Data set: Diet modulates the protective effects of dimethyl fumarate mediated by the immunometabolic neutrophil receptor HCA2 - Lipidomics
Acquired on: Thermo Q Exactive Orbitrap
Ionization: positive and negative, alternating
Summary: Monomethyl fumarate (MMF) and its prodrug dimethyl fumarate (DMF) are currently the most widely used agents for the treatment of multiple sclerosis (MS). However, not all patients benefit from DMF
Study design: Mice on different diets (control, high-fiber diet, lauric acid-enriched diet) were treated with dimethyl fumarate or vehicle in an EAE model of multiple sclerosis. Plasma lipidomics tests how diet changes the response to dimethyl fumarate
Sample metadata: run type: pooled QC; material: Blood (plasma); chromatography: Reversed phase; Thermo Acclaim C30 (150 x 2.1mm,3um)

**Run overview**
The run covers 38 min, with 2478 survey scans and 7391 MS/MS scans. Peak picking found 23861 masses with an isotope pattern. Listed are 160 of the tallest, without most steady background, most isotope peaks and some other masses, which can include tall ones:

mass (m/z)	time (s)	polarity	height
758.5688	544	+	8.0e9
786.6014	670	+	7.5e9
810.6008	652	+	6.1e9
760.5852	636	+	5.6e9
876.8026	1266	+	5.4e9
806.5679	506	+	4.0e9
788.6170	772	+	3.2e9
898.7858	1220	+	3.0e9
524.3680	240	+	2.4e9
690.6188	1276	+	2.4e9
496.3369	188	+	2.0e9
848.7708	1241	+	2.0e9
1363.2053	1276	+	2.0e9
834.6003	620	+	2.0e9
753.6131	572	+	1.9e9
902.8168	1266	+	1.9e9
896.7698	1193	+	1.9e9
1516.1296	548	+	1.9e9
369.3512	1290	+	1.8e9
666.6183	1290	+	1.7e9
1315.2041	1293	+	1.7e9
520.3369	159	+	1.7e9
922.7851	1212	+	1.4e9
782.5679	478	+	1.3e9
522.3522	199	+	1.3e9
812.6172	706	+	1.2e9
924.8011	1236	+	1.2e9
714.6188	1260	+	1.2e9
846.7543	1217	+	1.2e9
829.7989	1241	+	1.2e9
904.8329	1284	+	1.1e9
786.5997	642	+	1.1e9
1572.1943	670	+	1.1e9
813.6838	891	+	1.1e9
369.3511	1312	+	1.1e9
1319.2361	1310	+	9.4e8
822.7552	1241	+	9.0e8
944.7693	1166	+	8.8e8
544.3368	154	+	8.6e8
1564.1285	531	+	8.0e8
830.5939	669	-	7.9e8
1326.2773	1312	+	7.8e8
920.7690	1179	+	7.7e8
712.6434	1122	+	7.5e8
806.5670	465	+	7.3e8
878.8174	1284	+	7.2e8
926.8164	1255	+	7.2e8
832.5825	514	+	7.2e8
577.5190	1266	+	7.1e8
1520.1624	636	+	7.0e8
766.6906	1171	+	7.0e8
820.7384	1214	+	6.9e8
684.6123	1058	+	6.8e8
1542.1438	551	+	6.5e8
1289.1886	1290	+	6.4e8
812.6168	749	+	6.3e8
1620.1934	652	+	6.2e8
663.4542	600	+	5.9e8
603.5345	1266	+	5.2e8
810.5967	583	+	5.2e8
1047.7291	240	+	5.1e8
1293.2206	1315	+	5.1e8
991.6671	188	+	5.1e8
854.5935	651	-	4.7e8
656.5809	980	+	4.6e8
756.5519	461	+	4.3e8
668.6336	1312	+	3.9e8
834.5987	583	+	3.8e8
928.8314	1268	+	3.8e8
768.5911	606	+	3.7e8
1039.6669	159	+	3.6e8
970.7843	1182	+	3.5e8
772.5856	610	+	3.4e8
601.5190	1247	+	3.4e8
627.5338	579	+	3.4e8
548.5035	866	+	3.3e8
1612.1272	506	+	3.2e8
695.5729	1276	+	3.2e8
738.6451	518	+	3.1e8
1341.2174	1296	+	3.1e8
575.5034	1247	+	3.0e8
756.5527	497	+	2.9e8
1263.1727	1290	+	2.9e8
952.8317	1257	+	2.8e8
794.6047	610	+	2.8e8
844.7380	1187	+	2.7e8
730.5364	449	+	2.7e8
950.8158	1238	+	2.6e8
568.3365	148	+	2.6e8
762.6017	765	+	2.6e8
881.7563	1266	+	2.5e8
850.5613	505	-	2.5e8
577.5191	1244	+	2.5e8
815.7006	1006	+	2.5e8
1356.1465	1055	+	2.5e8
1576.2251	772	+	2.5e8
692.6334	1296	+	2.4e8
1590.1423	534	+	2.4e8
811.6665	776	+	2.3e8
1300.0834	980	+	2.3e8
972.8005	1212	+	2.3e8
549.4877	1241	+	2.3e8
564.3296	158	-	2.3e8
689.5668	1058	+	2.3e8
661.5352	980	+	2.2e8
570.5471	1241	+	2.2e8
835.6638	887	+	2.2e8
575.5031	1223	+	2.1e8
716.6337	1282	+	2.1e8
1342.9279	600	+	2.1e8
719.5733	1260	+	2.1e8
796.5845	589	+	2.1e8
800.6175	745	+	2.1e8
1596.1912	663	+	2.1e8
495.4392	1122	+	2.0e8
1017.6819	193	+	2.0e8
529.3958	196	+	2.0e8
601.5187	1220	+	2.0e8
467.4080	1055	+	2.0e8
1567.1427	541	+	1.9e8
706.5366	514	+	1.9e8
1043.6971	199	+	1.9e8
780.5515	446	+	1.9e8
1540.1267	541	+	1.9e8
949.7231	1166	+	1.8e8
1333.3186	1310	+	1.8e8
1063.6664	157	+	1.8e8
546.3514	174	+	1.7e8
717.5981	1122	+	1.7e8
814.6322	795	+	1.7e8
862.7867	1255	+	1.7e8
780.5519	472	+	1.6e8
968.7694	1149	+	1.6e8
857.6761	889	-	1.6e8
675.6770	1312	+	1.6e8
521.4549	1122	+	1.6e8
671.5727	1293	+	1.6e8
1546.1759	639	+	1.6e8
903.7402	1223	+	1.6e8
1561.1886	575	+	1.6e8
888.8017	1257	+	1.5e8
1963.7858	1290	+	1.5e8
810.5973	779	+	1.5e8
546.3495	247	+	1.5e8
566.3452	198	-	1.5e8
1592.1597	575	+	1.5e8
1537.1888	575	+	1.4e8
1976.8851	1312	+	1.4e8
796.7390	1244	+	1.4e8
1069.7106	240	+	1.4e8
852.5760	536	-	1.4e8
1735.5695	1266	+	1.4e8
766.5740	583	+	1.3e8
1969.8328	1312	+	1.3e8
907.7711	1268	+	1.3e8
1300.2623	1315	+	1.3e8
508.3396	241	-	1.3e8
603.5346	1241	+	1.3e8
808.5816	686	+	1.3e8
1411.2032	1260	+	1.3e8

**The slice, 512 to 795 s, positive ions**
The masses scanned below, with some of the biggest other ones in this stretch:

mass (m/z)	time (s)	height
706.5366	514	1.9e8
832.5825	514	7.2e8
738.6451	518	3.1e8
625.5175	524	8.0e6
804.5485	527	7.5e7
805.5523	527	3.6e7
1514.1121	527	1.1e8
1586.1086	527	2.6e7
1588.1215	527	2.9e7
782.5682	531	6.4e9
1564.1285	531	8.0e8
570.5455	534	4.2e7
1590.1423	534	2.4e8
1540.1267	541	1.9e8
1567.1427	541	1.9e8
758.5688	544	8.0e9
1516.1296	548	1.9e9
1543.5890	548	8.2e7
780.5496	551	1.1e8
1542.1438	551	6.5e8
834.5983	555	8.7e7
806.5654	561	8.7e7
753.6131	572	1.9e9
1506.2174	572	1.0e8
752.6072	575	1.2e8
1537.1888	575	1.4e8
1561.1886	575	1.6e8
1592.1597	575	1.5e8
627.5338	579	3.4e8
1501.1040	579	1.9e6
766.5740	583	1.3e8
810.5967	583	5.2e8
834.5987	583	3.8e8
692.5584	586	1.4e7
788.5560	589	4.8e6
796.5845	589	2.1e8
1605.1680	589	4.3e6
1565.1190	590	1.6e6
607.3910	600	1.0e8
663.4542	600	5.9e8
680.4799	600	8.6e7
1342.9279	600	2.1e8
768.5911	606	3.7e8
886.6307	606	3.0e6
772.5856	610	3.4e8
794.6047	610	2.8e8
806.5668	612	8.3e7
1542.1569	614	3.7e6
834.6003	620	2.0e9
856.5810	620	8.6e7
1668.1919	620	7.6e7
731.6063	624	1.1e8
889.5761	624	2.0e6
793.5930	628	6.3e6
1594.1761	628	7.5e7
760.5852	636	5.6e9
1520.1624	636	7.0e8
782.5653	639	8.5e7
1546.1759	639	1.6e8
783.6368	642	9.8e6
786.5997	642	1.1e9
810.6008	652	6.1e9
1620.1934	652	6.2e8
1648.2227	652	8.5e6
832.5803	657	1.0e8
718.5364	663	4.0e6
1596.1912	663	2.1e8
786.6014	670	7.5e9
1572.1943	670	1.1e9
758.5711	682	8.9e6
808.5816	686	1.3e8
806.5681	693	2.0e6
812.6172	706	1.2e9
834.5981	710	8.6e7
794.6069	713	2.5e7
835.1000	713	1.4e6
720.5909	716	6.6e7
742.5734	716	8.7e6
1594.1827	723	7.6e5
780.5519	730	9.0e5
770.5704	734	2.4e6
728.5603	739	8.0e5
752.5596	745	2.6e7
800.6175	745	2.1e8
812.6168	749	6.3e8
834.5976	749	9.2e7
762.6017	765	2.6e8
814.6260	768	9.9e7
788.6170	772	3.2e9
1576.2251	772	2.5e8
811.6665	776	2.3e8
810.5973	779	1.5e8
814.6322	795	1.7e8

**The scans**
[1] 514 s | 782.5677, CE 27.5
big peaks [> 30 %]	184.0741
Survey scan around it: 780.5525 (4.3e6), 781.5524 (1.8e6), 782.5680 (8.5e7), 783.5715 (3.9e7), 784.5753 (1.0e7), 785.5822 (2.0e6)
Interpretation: C44H81NO8P+; most likely C44H80NO8P as [M+H]+. No structure assigned. Estimated probability 0.88. Likely class: Glycerophospholipids. A better scan would help confirm this.
Peak formulas, by exact mass:
  m/z 184.0741 C5H15NO4P+

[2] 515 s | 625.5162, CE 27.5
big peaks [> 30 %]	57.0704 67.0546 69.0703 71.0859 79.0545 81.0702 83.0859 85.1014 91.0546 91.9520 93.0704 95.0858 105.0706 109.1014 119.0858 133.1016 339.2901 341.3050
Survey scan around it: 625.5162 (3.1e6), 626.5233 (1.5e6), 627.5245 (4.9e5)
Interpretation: C41H69O4+; most likely C41H70O5 as [M+H-H2O]+. No structure assigned. Estimated probability 0.90.
Peak formulas, by exact mass:
  m/z 57.0704 C4H9+
  m/z 67.0546 C5H7+
  m/z 69.0703 C5H9+
  m/z 71.0859 C5H11+
  m/z 79.0545 C6H7+
  m/z 81.0702 C6H9+
  m/z 83.0859 C6H11+
  m/z 85.1014 C6H13+
  m/z 91.0546 C7H7+
  m/z 93.0704 C7H9+
  m/z 95.0858 C7H11+
  m/z 105.0706 C8H9+
  m/z 109.1014 C8H13+
  m/z 119.0858 C9H11+
  m/z 133.1016 C10H13+
  m/z 339.2901 C21H39O3+
  m/z 341.3050 C21H41O3+

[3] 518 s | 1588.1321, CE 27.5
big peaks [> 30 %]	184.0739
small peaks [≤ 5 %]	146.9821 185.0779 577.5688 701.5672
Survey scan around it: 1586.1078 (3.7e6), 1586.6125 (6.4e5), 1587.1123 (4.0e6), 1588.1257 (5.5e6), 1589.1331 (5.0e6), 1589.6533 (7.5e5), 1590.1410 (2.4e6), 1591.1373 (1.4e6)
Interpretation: Ion formula probably C90H161N2O16P2+.
Peak formulas, by exact mass:
  m/z 184.0739 C5H15NO4P+

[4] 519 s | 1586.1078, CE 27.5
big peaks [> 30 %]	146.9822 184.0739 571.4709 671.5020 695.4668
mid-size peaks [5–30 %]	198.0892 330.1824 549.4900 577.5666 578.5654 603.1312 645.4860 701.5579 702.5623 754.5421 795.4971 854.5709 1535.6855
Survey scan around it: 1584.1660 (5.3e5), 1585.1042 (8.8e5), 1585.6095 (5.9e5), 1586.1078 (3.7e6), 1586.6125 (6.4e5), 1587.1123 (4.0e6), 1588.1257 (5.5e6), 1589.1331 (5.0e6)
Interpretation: Comes out with scan 1, and the two masses fit one molecule, C44H80NO8P, as [M+H]+ there and [2M+Na]+ here. So this ion is probably C88H160N2NaO16P2+.

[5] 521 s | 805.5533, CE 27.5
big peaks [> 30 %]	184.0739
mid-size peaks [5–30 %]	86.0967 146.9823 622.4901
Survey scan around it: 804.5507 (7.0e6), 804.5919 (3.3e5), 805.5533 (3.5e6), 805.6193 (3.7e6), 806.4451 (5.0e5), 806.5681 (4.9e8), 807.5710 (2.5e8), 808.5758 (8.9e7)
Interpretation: Tentatively the lipid PC 38:7 (C46H78NO8P, [M+H]+). The selected precursor is its M+1 isotope peak. Estimated probability 0.68. The spectrum may be mixed.

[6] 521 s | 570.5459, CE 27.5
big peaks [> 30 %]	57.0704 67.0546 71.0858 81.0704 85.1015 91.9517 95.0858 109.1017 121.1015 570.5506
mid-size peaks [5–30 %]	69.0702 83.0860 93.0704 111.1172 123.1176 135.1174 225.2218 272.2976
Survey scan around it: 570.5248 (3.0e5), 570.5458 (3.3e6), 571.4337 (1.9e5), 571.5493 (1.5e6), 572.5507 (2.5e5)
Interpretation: Fragments with one fitting formula: 135.1174 C10H15+, 123.1176 C9H15+, 121.1015 C9H13+, 111.1172 C8H15+, 109.1017 C8H13+, 95.0858 C7H11+, 93.0704 C7H9+, 85.1015 C6H13+, 83.0860 C6H11+, 81.0704 C6H9+, 71.0858 C5H11+, 69.0702 C5H9+, 67.0546 C5H7+, 57.0704 C4H9+. No formula scored well. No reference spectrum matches.

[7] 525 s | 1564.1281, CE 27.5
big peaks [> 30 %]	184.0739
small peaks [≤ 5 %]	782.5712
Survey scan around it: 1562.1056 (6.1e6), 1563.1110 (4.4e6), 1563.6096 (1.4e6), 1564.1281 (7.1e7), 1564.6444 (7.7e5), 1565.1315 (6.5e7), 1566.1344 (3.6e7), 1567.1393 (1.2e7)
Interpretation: Elutes with scan 1, and together they fit one molecule, C44H80NO8P, as [M+H]+ there and [2M+H]+ here. Likely the lipid PC 36:4 (C44H80NO8P, [2M+H]+). This ion alone may not settle the call. Estimated probability 0.81.
Peak formulas, by exact mass:
  m/z 184.0739 C5H15NO4P+

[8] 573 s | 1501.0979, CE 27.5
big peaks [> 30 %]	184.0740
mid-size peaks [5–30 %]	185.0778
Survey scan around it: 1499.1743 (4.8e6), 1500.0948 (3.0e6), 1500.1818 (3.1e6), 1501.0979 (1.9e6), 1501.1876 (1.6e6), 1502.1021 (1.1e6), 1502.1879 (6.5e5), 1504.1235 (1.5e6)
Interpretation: Lipid PE 36:3 (C41H76NO8P, [2M+NH4]+); chains and positions are not fixed. This ion alone may not settle the call. Estimated probability 0.90.
Peak formulas, by exact mass:
  m/z 184.0740 C5H15NO4P+

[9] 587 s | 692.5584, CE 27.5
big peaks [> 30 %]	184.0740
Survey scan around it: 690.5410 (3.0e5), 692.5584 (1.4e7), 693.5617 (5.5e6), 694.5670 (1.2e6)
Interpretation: Lipid: PC O-30:0 (C38H78NO7P, [M+H]+). Sum composition; the individual chains are not resolved.
Peak formulas, by exact mass:
  m/z 184.0740 C5H15NO4P+

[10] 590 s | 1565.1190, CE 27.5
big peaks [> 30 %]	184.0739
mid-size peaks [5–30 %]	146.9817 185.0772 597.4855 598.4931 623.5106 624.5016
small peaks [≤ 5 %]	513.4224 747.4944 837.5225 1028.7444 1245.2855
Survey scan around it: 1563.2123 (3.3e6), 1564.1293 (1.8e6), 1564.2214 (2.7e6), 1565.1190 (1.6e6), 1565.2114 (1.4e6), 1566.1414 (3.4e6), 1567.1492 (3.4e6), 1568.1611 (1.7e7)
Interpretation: Likely the lipid PE O-40:8 (C45H76NO7P, [2M+NH4]+). This ion alone may not settle the call. Estimated probability 0.72.
Peak formulas, by exact mass:
  m/z 184.0739 C5H15NO4P+

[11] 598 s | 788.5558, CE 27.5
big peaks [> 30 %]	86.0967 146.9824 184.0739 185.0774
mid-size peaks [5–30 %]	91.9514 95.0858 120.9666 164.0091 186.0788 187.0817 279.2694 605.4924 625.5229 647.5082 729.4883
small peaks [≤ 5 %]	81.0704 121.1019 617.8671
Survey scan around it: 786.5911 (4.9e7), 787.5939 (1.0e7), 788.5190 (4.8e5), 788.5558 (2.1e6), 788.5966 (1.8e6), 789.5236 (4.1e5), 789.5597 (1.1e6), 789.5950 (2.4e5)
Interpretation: The ion is C44H80NNaO7P+. Estimated probability 0.93.
Peak formulas, by exact mass:
  m/z 81.0704 C6H9+
  m/z 86.0967 C5H12N+
  m/z 95.0858 C7H11+
  m/z 121.1019 C9H13+
  m/z 146.9824 C2H5NaO4P+
  m/z 164.0091 C2H8NNaO4P+
  m/z 279.2694 C19H35O+
  m/z 729.4883 C41H71NaO7P+

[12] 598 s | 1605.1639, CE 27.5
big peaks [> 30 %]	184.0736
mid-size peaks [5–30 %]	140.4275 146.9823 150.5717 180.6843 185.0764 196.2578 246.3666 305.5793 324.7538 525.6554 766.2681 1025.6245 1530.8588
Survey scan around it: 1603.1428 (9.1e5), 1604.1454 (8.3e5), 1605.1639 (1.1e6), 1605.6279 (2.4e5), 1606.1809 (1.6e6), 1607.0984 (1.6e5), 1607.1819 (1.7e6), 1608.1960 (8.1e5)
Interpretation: Ion formula probably C90H164N3O16P2+.

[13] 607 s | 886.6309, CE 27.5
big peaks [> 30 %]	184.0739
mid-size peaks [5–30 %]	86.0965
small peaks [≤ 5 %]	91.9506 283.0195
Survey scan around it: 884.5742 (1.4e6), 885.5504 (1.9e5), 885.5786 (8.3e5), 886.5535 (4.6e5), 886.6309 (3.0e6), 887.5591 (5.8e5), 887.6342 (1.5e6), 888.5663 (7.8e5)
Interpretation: Fragments are those of a phosphatidylcholine. Mass fits PC 44:8, C52H88NO8P, as [M+H]+. Sum composition; the individual chains are not resolved.
Peak formulas, by exact mass:
  m/z 86.0965 C5H12N+
  m/z 184.0739 C5H15NO4P+

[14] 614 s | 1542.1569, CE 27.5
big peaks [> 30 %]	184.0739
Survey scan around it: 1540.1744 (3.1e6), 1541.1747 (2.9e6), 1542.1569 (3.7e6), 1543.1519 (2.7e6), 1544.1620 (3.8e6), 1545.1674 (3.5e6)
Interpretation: Likely the lipid PC 34:1 (C42H82NO8P, [2M+Na]+). This ion alone may not settle the call. Estimated probability 0.78.

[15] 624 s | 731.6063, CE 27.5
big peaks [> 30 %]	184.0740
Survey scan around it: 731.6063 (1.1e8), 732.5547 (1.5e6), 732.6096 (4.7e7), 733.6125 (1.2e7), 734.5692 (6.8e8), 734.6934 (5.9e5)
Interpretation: The ion is C41H84N2O6P+. Estimated probability 1.00. Likely class: Sphingolipids.
Peak formulas, by exact mass:
  m/z 184.0740 C5H15NO4P+

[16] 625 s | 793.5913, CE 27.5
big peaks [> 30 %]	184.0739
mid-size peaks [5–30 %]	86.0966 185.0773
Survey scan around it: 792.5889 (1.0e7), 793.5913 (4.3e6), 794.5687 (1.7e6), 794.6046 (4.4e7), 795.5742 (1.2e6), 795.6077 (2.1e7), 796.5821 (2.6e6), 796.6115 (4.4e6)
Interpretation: Likely the lipid PC O-38:6 (C46H82NO7P, [M+H]+). The selected precursor is its M+1 isotope peak. Estimated probability 0.78.

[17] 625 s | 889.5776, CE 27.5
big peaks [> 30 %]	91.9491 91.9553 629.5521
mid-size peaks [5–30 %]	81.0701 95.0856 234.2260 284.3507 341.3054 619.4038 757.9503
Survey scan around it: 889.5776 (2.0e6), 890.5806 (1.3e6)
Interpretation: Ion formula probably C47H86O13P+. This ion alone may not settle the call. Much of the strong signal is not assigned to this ion.

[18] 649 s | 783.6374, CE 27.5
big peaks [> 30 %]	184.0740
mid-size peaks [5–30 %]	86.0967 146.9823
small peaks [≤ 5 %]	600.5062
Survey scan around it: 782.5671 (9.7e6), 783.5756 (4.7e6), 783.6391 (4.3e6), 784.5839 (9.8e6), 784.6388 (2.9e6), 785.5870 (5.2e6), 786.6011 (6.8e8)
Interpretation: C45H88N2O6P+; most likely C45H87N2O6P as [M+H]+. No structure assigned. Estimated probability 0.95. Likely class: Sphingolipids.
Peak formulas, by exact mass:
  m/z 86.0967 C5H12N+
  m/z 184.0740 C5H15NO4P+

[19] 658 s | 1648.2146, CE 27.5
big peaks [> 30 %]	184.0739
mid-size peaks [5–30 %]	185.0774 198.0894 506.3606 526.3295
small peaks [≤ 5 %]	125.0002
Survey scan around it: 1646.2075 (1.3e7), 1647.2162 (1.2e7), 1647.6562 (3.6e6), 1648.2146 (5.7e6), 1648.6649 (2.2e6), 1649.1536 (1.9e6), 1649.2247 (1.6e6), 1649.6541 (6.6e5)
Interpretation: Ion formula probably C94H173N2O16P2+.
Peak formulas, by exact mass:
  m/z 125.0002 C2H6O4P+
  m/z 184.0739 C5H15NO4P+
  m/z 198.0894 C6H17NO4P+

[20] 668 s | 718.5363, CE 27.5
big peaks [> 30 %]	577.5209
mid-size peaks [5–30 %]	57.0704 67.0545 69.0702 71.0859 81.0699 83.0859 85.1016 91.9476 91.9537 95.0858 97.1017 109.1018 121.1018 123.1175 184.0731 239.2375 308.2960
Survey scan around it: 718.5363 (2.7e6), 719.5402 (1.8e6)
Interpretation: The ion is C39H77NO8P+. Estimated probability 1.00. Likely class: Glycerophospholipids.
Peak formulas, by exact mass:
  m/z 57.0704 C4H9+
  m/z 67.0545 C5H7+
  m/z 69.0702 C5H9+
  m/z 71.0859 C5H11+
  m/z 81.0699 C6H9+
  m/z 83.0859 C6H11+
  m/z 85.1016 C6H13+
  m/z 95.0858 C7H11+
  m/z 97.1017 C7H13+
  m/z 109.1018 C8H13+
  m/z 121.1018 C9H13+
  m/z 123.1175 C9H15+
  m/z 184.0731 C5H15NO4P+
  m/z 239.2375 C16H31O+
  m/z 308.2960 C20H38NO+
  m/z 577.5209 C37H69O4+

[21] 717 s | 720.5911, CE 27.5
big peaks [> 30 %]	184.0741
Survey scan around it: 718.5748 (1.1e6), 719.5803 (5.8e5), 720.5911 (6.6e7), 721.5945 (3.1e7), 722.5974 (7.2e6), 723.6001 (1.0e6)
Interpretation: Lipid: PC O-32:0 (C40H82NO7P, [M+H]+). Sum composition; the individual chains are not resolved.
Peak formulas, by exact mass:
  m/z 184.0741 C5H15NO4P+

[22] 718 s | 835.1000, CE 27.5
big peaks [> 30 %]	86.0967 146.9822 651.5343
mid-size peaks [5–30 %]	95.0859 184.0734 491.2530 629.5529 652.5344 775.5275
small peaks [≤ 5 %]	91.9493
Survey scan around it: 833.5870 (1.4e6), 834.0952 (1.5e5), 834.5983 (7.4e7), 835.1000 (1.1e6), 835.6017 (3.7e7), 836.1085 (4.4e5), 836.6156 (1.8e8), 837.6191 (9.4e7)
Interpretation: Fragments with one fitting formula: 95.0859 C7H11+, 86.0967 C5H12N+. No formula scored well. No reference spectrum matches.

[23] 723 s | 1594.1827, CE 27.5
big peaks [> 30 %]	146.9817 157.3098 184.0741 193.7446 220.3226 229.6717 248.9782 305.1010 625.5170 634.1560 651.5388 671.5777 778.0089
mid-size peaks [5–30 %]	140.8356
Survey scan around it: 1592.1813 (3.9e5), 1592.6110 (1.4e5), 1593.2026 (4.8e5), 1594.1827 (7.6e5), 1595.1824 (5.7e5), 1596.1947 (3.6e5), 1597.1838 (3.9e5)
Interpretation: Ion formula probably C88H168N2NaO16P2+. This ion alone may not settle the call. Much of the strong signal is not assigned to this ion.

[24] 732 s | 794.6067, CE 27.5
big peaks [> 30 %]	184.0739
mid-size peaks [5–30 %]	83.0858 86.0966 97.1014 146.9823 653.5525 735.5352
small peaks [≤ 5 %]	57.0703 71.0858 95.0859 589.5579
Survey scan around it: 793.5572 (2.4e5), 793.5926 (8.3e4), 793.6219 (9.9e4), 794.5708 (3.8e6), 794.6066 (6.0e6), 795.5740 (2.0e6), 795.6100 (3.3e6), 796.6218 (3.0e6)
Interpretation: The ion is C44H86NNaO7P+. Estimated probability 0.92. Likely class: Glycerophospholipids. This ion alone may not settle the call.
Peak formulas, by exact mass:
  m/z 57.0703 C4H9+
  m/z 71.0858 C5H11+
  m/z 83.0858 C6H11+
  m/z 86.0966 C5H12N+
  m/z 95.0859 C7H11+
  m/z 97.1014 C7H13+
  m/z 146.9823 C2H5NaO4P+
  m/z 735.5352 C41H77NaO7P+

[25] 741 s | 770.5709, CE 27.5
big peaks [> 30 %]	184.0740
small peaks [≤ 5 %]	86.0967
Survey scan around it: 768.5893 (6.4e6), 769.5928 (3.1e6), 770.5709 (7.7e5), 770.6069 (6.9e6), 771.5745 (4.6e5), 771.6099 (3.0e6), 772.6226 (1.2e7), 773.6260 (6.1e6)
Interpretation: Ion formula probably C43H81NO8P+.
Peak formulas, by exact mass:
  m/z 86.0967 C5H12N+
  m/z 184.0740 C5H15NO4P+

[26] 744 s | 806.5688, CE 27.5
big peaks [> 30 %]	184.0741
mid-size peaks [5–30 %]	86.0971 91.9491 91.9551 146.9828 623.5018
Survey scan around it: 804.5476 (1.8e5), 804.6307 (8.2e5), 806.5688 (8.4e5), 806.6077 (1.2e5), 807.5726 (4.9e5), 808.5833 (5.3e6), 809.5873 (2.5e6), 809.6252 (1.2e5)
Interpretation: Lipid PC 38:6 (C46H80NO8P, [M+H]+); chains and positions are not fixed. Estimated probability 0.98.
Peak formulas, by exact mass:
  m/z 86.0971 C5H12N+
  m/z 184.0741 C5H15NO4P+

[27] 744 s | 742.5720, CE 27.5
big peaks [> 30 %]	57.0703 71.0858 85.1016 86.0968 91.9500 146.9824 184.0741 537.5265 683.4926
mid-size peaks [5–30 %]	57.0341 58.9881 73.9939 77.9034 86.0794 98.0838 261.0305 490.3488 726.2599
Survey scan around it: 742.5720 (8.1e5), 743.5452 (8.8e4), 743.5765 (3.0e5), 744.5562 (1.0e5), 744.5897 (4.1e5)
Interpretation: This mass peaks at the same time as that of scan 21, and the two masses fit one molecule, C40H82NO7P, as [M+H]+ there and [M+Na]+ here. The ion is then C40H82NNaO7P+.
Peak formulas, by exact mass:
  m/z 57.0341 C3H5O+
  m/z 57.0703 C4H9+
  m/z 71.0858 C5H11+
  m/z 85.1016 C6H13+
  m/z 86.0968 C5H12N+
  m/z 146.9824 C2H5NaO4P+
  m/z 537.5265 C35H69O3+

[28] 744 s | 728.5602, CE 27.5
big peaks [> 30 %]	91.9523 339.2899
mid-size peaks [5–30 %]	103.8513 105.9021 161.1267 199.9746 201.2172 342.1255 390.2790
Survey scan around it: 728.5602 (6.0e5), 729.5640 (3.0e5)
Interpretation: C41H79NO7P+; most likely C41H78NO7P as [M+H]+. No structure assigned. Estimated probability 0.95. Likely class: Glycerophospholipids.
Peak formulas, by exact mass:
  m/z 339.2899 C21H39O3+

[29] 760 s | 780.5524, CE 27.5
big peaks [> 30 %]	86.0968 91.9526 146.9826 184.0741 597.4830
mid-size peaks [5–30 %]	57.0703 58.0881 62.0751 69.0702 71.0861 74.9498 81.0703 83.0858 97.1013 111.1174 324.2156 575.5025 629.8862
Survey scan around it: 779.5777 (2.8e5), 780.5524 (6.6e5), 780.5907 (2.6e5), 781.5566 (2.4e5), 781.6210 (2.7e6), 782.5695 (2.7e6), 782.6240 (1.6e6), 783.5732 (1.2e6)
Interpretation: Likely the lipid PC 34:2 (C42H80NO8P, [M+Na]+). This ion alone may not settle the call. Estimated probability 0.84.
Peak formulas, by exact mass:
  m/z 57.0703 C4H9+
  m/z 69.0702 C5H9+
  m/z 71.0861 C5H11+
  m/z 81.0703 C6H9+
  m/z 83.0858 C6H11+
  m/z 86.0968 C5H12N+
  m/z 97.1013 C7H13+
  m/z 111.1174 C8H15+
  m/z 146.9826 C2H5NaO4P+

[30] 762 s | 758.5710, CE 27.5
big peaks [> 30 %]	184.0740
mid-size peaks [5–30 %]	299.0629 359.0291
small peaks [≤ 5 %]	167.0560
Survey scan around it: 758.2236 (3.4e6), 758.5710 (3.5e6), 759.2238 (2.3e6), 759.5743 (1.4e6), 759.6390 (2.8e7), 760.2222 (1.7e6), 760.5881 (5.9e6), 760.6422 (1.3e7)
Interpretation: C42H81NO8P+; most likely C42H80NO8P as [M+H]+. No structure assigned. Estimated probability 0.90. Likely class: Glycerophospholipids.
Peak formulas, by exact mass:
  m/z 184.0740 C5H15NO4P+

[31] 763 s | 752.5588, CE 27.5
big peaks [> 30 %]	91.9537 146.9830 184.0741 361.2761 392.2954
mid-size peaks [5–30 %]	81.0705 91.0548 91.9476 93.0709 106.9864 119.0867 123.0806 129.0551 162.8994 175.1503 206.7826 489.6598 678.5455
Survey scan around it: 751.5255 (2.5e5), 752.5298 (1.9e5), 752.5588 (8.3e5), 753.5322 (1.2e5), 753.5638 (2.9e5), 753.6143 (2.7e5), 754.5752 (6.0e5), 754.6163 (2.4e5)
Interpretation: The ion is C43H79NO7P+. Estimated probability 1.00.
Peak formulas, by exact mass:
  m/z 81.0705 C6H9+
  m/z 91.0548 C7H7+
  m/z 93.0709 C7H9+
  m/z 119.0867 C9H11+
  m/z 123.0806 C8H11O+
  m/z 129.0551 C6H9O3+
  m/z 184.0741 C5H15NO4P+
  m/z 361.2761 C23H37O3+

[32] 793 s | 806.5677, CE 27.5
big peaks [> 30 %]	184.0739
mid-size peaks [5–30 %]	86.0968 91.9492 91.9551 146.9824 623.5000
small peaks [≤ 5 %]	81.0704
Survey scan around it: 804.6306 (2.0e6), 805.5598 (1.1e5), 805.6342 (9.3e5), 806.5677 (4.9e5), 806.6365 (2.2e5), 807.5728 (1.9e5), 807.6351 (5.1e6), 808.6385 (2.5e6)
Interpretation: Lipid PC 38:6 (C46H80NO8P, [M+H]+); chains and positions are not fixed. Estimated probability 1.00.
Peak formulas, by exact mass:
  m/z 81.0704 C6H9+
  m/z 86.0968 C5H12N+
  m/z 184.0739 C5H15NO4P+

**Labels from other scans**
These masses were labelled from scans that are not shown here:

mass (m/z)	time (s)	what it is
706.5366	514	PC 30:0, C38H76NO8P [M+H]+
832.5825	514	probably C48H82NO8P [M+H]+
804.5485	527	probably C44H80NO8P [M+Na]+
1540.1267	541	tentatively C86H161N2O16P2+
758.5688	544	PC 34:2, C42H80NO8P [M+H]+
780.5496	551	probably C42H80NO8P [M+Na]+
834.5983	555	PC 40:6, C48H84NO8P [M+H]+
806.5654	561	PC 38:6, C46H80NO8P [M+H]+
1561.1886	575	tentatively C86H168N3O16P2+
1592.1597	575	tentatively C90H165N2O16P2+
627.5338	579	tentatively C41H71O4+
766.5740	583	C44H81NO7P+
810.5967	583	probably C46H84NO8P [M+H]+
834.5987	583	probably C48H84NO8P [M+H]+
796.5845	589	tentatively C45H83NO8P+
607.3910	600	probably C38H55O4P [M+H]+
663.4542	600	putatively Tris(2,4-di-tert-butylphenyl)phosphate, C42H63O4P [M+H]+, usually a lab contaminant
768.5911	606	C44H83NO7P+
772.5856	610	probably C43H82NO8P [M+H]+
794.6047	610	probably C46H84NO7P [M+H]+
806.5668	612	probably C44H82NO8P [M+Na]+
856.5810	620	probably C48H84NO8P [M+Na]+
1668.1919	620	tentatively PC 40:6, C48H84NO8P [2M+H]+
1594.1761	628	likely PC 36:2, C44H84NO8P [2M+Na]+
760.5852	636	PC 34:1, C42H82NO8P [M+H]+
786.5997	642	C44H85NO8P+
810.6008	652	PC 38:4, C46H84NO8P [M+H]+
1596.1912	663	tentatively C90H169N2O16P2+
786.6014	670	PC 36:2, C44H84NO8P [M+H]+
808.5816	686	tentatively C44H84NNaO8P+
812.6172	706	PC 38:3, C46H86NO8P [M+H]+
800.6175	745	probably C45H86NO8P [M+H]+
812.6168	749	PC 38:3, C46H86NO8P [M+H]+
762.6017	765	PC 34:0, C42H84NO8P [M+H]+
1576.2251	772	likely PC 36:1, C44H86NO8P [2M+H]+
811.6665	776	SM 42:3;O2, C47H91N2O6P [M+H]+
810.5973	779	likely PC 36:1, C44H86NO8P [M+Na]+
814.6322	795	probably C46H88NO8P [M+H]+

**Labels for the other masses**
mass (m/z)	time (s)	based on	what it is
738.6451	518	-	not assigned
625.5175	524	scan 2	probably C41H70O5 [M+H-H2O]+
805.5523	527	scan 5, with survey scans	probably an isotope peak of 804.5485
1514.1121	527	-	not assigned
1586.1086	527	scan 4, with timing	probably [2M+Na]+ of the molecule that gives 1564.1285 (likely PC 36:4)
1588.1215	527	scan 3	tentatively C90H161N2O16P2+
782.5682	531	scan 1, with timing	probably [M+H]+ of the molecule that gives 1564.1285 (likely PC 36:4)
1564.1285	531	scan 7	likely PC 36:4, C44H80NO8P [2M+H]+
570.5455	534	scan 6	not assigned
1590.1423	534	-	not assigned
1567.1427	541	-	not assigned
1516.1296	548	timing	probably [2M+H]+ of the molecule that gives 758.5688 (PC 34:2)
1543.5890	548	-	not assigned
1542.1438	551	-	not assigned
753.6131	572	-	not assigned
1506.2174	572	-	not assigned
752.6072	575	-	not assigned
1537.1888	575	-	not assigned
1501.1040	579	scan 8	likely PE 36:3, C41H76NO8P [2M+NH4]+
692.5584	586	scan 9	PC O-30:0, C38H78NO7P [M+H]+
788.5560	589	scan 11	C44H80NNaO7P+
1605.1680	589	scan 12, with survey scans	probably an isotope peak of 1604.1647, and not the ion that its scan alone suggests
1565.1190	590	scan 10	likely PE O-40:8, C45H76NO7P [2M+NH4]+
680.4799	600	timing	probably [M+NH4]+ of the molecule that gives 663.4542 (putatively Tris(2,4-di-tert-butylphenyl)phosphate), usually a lab contaminant
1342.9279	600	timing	probably [2M+NH4]+ of the molecule that gives 663.4542 (putatively Tris(2,4-di-tert-butylphenyl)phosphate), usually a lab contaminant
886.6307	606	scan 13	PC 44:8, C52H88NO8P [M+H]+
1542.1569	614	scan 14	likely PC 34:1, C42H82NO8P [2M+Na]+
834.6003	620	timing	probably [M+H]+ of the molecule that gives 1668.1919 (tentatively PC 40:6)
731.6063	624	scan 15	C41H84N2O6P+
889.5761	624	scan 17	tentatively C47H86O13P+ (the spectrum may be mixed)
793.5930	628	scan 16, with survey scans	probably an isotope peak of 792.5878
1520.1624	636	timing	probably [2M+H]+ of the molecule that gives 760.5852 (PC 34:1)
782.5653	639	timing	probably [M+Na]+ of the molecule that gives 760.5852 (PC 34:1)
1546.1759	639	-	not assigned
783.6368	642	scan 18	probably C45H87N2O6P [M+H]+
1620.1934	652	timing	probably [2M+H]+ of the molecule that gives 810.6008 (PC 38:4)
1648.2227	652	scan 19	tentatively C94H173N2O16P2+
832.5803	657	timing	probably [M+Na]+ of the molecule that gives 810.6008 (PC 38:4)
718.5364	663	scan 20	C39H77NO8P+
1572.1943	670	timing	probably [2M+H]+ of the molecule that gives 786.6014 (PC 36:2)
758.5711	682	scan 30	probably C42H80NO8P [M+H]+
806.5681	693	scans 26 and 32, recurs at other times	PC 38:6, C46H80NO8P [M+H]+ (perhaps background, or a peak's tail)
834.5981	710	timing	probably [M+Na]+ of the molecule that gives 812.6172 (PC 38:3)
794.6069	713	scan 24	probably C44H86NNaO7P+
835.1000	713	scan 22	not assigned
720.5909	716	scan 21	PC O-32:0, C40H82NO7P [M+H]+
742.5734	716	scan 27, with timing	probably [M+Na]+ of the molecule that gives 720.5909 (PC O-32:0)
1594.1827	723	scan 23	tentatively C88H168N2NaO16P2+ (the spectrum may be mixed)
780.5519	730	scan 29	likely PC 34:2, C42H80NO8P [M+Na]+
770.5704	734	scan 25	tentatively C43H81NO8P+
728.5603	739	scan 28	probably C41H78NO7P [M+H]+
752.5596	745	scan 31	C43H79NO7P+
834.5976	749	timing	probably [M+Na]+ of the molecule that gives 812.6168 (PC 38:3)
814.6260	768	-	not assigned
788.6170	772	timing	probably [M+H]+ of the molecule that gives 1576.2251 (likely PC 36:1)

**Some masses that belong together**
- At 531 s, 3 masses probably come from one molecule, likely PC 36:4 (C44H80NO8P): 1564.1285 [2M+H]+, 782.5682 [M+H]+ and 1586.1086 [2M+Na]+.
- At 544 s, 2 masses probably come from one molecule, PC 34:2 (C42H80NO8P): 758.5688 [M+H]+ and 1516.1296 [2M+H]+.
- At 600 s, 3 masses probably come from one molecule, putatively Tris(2,4-di-tert-butylphenyl)phosphate (C42H63O4P), usually a lab contaminant: 663.4542 [M+H]+, 680.4799 [M+NH4]+ and 1342.9279 [2M+NH4]+.
- At 620 s, 2 masses probably come from one molecule, tentatively PC 40:6 (C48H84NO8P): 1668.1919 [2M+H]+ and 834.6003 [M+H]+.
- At 636 s, 3 masses probably come from one molecule, PC 34:1 (C42H82NO8P): 760.5852 [M+H]+, 782.5653 [M+Na]+ and 1520.1624 [2M+H]+.
- At 652 s, 3 masses probably come from one molecule, PC 38:4 (C46H84NO8P): 810.6008 [M+H]+, 832.5803 [M+Na]+ and 1620.1934 [2M+H]+.
- At 670 s, 2 masses probably come from one molecule, PC 36:2 (C44H84NO8P): 786.6014 [M+H]+ and 1572.1943 [2M+H]+.
- At 706 s, 2 masses probably come from one molecule, PC 38:3 (C46H86NO8P): 812.6172 [M+H]+ and 834.5981 [M+Na]+.
- At 716 s, 2 masses probably come from one molecule, PC O-32:0 (C40H82NO7P): 720.5909 [M+H]+ and 742.5734 [M+Na]+.
- At 749 s, 2 masses probably come from one molecule, PC 38:3 (C46H86NO8P): 812.6168 [M+H]+ and 834.5976 [M+Na]+.
- At 772 s, 2 masses probably come from one molecule, likely PC 36:1 (C44H86NO8P): 1576.2251 [2M+H]+ and 788.6170 [M+H]+.